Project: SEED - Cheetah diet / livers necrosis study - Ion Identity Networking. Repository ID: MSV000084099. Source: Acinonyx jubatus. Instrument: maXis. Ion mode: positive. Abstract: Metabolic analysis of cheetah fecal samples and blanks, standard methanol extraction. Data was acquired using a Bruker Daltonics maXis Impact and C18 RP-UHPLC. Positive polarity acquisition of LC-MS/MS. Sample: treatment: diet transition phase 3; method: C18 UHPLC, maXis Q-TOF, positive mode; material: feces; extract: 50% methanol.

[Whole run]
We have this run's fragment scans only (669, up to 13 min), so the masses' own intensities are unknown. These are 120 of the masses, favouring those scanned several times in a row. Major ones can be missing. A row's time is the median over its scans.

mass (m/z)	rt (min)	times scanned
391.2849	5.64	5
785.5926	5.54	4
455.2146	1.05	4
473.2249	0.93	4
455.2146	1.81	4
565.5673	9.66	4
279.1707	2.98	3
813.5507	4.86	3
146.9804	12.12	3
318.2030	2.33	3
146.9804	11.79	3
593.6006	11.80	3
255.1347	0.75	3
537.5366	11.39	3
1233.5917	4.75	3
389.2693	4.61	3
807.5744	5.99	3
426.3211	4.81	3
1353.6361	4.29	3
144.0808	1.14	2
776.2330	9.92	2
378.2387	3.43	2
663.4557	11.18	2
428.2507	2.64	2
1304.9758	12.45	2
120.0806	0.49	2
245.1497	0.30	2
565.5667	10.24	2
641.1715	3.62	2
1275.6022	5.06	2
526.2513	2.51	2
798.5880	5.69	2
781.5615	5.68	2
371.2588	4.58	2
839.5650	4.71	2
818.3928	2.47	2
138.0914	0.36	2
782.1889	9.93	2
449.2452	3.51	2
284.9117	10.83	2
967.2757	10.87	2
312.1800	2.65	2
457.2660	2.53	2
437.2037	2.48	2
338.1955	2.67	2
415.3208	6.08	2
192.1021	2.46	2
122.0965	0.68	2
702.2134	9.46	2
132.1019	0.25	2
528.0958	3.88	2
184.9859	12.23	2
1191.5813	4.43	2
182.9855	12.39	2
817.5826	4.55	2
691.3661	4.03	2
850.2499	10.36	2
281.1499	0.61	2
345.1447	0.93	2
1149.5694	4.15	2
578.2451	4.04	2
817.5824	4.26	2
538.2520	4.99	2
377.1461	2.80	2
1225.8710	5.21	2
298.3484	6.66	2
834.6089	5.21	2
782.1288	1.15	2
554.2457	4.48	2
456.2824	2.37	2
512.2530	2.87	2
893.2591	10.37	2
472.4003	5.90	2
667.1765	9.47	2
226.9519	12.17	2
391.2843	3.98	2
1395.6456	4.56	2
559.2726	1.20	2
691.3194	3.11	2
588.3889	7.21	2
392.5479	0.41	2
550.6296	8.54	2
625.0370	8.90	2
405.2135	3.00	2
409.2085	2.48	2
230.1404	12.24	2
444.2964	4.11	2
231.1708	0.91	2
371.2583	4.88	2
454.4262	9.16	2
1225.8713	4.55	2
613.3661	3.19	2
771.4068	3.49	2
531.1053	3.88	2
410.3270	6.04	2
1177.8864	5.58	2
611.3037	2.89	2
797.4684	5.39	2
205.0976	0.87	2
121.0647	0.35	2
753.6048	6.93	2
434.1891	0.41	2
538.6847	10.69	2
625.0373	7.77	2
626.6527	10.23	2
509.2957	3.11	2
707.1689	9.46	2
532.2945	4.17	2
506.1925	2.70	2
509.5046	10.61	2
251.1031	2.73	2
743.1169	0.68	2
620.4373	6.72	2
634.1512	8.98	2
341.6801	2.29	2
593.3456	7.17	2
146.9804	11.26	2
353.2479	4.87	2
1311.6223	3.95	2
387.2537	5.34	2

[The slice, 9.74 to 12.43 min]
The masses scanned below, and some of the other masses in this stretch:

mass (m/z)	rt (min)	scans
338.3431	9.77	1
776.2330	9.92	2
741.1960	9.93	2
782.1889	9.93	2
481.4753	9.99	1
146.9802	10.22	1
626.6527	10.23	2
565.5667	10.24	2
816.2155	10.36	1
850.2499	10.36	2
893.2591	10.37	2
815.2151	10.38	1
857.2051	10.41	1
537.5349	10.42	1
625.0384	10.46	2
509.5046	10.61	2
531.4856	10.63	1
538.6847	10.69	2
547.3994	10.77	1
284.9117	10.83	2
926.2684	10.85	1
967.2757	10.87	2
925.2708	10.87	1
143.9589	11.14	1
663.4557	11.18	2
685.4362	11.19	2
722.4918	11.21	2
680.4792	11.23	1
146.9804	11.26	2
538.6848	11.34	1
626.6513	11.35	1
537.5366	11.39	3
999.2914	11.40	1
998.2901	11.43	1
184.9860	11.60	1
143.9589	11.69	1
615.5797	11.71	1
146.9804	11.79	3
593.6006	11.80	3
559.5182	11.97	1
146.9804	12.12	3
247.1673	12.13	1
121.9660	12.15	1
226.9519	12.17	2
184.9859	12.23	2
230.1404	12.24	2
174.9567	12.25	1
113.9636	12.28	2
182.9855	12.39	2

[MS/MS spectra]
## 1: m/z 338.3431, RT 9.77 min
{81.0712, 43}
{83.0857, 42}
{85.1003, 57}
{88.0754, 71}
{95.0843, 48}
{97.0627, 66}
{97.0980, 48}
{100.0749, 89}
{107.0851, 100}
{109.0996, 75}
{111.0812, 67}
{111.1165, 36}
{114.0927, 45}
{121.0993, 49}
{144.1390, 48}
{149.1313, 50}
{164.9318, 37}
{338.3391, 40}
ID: C22H44NO+; most likely C22H43NO as [M+H]+. No structure assigned. Confidence 0.76.

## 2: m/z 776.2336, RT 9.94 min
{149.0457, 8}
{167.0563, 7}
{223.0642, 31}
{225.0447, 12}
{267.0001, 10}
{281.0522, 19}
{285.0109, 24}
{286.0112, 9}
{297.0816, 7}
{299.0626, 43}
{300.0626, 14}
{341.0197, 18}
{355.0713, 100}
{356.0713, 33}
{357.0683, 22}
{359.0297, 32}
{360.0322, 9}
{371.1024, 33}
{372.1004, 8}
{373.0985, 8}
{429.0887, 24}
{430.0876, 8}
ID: Low-mass fragments fit 167.0563 C6H7N4O2+, 149.0457 C6H5N4O+.

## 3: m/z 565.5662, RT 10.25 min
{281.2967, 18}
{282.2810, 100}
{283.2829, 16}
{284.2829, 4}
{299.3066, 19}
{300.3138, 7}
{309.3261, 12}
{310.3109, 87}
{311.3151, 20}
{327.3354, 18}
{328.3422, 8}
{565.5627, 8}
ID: Tentative composition C36H73N2O2+. This spectrum alone may not be enough to confirm it.

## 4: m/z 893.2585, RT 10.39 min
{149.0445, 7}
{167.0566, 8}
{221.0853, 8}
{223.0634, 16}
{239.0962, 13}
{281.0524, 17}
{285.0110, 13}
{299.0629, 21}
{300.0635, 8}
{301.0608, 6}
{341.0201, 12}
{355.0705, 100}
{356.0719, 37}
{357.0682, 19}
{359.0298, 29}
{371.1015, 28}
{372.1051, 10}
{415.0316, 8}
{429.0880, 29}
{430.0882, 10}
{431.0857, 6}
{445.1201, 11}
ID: Low-mass fragments fit 167.0566 C6H7N4O2+, 149.0445 C5H9O5+.

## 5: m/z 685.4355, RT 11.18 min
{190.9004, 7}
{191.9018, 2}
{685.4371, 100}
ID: The ion is C42H63NaO4P+. Another ion of the same compound would help confirm this.

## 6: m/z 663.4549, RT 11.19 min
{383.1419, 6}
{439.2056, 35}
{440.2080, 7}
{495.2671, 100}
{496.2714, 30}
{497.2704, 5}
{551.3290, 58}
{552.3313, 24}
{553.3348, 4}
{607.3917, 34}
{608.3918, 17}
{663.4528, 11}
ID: Fragments: 607.3917 C38H56O4P+, 551.3290 C34H48O4P+, 495.2671 C30H40O4P+, 383.1419 C22H24O4P+. Level 2: Tris(2,4-di-tert-butylphenyl)phosphate | C42H63O4P | [M+H]+ | c1cc(OP(=O)(Oc2ccc(C(C)(C)C)cc2C(C)(C)C)Oc2ccc(C(C)(C)C)cc2C(C)(C)C)c(C(C)(C)C)cc1C(C)(C)C. Belongs to Organic acids and derivatives > Organic phosphoric acids and derivatives.

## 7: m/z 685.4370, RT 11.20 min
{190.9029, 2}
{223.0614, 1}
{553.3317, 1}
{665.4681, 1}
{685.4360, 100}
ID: Comes out with scan 6, and together they fit one molecule, C42H63O4P, as [M+H]+ there and [M+Na]+ here. That would make the ion C42H63NaO4P+.

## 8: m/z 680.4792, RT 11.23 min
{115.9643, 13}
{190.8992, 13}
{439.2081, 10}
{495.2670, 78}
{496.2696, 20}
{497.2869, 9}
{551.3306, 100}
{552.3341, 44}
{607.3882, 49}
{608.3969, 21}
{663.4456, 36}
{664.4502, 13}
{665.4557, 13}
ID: Likely Tris(2,4-di-tert-butylphenyl)phosphate, CC(C)(C)c1ccc(OP(=O)(Oc2ccc(C(C)(C)C)cc2C(C)(C)C)Oc2ccc(C(C)(C)C)cc2C(C)(C)C)c(C(C)(C)C)c1 (C42H63O4P, [M+NH4]+).

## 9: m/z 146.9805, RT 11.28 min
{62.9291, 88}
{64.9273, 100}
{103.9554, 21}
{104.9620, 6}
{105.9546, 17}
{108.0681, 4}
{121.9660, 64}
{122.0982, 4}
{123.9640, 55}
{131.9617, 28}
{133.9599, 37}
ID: Likely inorganic or metal-containing ion. Confidence 0.80.

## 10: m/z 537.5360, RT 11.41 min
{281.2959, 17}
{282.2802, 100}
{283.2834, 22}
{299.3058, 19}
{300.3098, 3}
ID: [M+H]+ of C34H68N2O2; a weak lead is N-[2-(hexadecanoylamino)ethyl]hexadecanamide, CCCCCCCCCCCCCCCC(=O)NCCNC(=O)CCCCCCCCCCCCCCC or something close to it. Confidence 0.68.

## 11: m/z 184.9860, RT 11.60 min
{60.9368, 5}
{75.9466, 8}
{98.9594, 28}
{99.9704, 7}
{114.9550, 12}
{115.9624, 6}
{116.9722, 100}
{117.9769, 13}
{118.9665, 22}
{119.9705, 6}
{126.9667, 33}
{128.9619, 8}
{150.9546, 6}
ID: Likely inorganic or metal-containing ion. Confidence 0.80.

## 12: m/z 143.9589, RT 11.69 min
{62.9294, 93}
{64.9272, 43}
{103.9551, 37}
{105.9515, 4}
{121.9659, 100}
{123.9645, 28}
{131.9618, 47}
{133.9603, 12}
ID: Likely inorganic or metal-containing ion. Confidence 0.80.

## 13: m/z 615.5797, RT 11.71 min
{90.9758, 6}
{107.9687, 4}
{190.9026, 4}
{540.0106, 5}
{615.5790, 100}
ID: Likely inorganic or metal-containing ion. Confidence 0.65.

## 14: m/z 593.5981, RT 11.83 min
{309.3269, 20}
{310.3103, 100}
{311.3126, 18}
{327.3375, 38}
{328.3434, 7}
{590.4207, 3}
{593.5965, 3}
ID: [M+H]+ of C38H76N2O2; probably CCCCCCCCCCCCCCCCCC(=O)NCCNC(=O)CCCCCCCCCCCCCCCCC or a near isomer. Confidence 0.75. Likely class: Fatty Acyls.

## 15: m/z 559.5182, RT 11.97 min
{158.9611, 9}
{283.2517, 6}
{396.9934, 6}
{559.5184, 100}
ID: Likely inorganic or metal-containing ion. A better scan would help confirm this. Confidence 0.78.

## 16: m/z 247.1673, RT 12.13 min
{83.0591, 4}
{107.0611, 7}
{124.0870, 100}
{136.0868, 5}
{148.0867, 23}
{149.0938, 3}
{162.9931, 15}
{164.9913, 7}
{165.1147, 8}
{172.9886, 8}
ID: Tentative composition C12H19N6+. Another ion of the same compound would help confirm this. Confidence 0.70.

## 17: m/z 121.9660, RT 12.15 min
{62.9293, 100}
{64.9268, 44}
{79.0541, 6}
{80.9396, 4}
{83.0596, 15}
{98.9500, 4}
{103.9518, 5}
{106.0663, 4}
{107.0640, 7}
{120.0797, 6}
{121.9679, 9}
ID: Likely inorganic or metal-containing ion. Confidence 0.80.

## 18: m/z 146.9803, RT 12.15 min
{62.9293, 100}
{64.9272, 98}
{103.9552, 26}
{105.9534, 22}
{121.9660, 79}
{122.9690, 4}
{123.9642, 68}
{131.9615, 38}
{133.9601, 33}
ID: Likely inorganic or metal-containing ion. Confidence 0.80.

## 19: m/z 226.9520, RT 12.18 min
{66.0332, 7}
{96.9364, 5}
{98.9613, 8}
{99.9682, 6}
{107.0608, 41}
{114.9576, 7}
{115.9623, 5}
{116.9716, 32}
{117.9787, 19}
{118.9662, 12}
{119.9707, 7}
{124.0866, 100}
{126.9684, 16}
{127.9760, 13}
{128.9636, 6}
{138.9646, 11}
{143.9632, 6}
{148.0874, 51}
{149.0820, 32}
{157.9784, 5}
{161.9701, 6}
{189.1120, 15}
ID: Likely salt cluster ion. A better scan would help confirm this. Confidence 0.77.

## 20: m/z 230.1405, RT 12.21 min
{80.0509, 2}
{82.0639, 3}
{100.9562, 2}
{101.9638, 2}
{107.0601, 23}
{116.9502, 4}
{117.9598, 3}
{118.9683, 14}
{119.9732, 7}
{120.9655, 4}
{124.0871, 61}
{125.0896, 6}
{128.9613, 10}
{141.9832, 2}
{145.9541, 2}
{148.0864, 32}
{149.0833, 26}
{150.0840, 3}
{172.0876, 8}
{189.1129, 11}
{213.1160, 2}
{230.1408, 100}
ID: Tentative composition C12H16N5+. A better scan would help confirm this. Confidence 0.81.

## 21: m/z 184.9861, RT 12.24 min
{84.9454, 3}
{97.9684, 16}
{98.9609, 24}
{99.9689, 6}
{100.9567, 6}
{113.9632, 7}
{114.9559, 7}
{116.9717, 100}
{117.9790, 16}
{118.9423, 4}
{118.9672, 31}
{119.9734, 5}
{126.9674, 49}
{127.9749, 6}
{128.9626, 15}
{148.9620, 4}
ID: Likely inorganic or metal-containing ion. Confidence 0.80.

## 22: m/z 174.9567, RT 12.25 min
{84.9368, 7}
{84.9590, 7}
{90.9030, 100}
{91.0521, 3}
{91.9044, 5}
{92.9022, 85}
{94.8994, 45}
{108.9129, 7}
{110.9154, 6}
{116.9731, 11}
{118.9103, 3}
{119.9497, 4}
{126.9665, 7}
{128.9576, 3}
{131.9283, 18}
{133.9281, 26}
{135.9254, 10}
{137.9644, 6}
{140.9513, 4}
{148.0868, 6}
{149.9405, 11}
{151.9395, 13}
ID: Likely inorganic or metal-containing ion. Confidence 0.80.

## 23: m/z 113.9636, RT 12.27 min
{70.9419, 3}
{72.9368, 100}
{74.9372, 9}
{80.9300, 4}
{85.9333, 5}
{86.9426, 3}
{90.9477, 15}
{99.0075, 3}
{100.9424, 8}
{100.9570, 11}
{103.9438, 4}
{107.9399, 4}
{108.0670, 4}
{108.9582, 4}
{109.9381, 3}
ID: Likely inorganic or metal-containing ion. Confidence 0.80.

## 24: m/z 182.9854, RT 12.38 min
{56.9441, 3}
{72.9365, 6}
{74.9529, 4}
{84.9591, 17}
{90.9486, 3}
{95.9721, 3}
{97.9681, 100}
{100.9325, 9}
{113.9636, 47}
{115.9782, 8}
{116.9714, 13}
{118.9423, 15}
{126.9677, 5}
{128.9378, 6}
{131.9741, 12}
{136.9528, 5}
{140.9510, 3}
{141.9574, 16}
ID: Likely inorganic or metal-containing ion. Confidence 0.80.

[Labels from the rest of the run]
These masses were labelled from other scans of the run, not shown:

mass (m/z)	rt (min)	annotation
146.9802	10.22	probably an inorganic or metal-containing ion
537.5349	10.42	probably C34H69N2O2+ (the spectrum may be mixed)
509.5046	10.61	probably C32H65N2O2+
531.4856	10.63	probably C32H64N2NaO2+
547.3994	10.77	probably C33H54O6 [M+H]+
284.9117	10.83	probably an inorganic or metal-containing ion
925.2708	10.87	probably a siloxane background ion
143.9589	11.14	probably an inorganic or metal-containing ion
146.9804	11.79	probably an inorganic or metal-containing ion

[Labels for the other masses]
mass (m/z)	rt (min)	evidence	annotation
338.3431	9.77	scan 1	probably C22H43NO [M+H]+
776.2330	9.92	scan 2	unknown
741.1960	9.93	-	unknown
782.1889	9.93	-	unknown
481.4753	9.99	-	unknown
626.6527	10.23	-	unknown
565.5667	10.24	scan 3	tentatively C36H73N2O2+
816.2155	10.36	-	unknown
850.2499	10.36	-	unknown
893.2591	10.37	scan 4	unknown
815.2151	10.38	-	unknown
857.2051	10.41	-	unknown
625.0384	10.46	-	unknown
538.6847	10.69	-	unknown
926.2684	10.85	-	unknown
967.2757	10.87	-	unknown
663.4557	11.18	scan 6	putatively Tris(2,4-di-tert-butylphenyl)phosphate, C42H63O4P [M+H]+, usually a lab contaminant
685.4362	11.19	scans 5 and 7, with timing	probably [M+Na]+ of the molecule that gives 663.4557 (putatively Tris(2,4-di-tert-butylphenyl)phosphate), usually a lab contaminant
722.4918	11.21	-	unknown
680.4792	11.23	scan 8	likely Tris(2,4-di-tert-butylphenyl)phosphate, C42H63O4P [M+NH4]+, usually a lab contaminant
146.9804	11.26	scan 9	probably an inorganic or metal-containing ion
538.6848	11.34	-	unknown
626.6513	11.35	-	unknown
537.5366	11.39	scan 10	tentatively N-[2-(hexadecanoylamino)ethyl]hexadecanamide or an isomer, C34H68N2O2 [M+H]+, usually a lab contaminant
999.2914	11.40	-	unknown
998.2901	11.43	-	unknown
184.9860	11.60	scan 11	probably an inorganic or metal-containing ion
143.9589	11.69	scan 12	probably an inorganic or metal-containing ion
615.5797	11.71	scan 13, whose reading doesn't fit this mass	unknown
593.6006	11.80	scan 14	likely CCCCCCCCCCCCCCCCCC(=O)NCCNC(=O)CCCCCCCCCCCCCCCCC or an isomer, C38H76N2O2 [M+H]+, usually a lab contaminant
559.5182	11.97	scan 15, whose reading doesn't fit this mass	unknown
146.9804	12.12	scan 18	probably an inorganic or metal-containing ion
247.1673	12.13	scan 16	tentatively C12H19N6+
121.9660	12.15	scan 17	probably an inorganic or metal-containing ion
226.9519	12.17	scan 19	probably a salt cluster ion
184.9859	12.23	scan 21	probably an inorganic or metal-containing ion
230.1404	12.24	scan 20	tentatively C12H16N5+
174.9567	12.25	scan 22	probably an inorganic or metal-containing ion
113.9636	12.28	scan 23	probably an inorganic or metal-containing ion
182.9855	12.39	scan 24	probably an inorganic or metal-containing ion

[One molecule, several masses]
- At 11.18 min, 2 masses probably come from one molecule, putatively Tris(2,4-di-tert-butylphenyl)phosphate (C42H63O4P), usually a lab contaminant: 663.4557 [M+H]+ and 685.4362 [M+Na]+.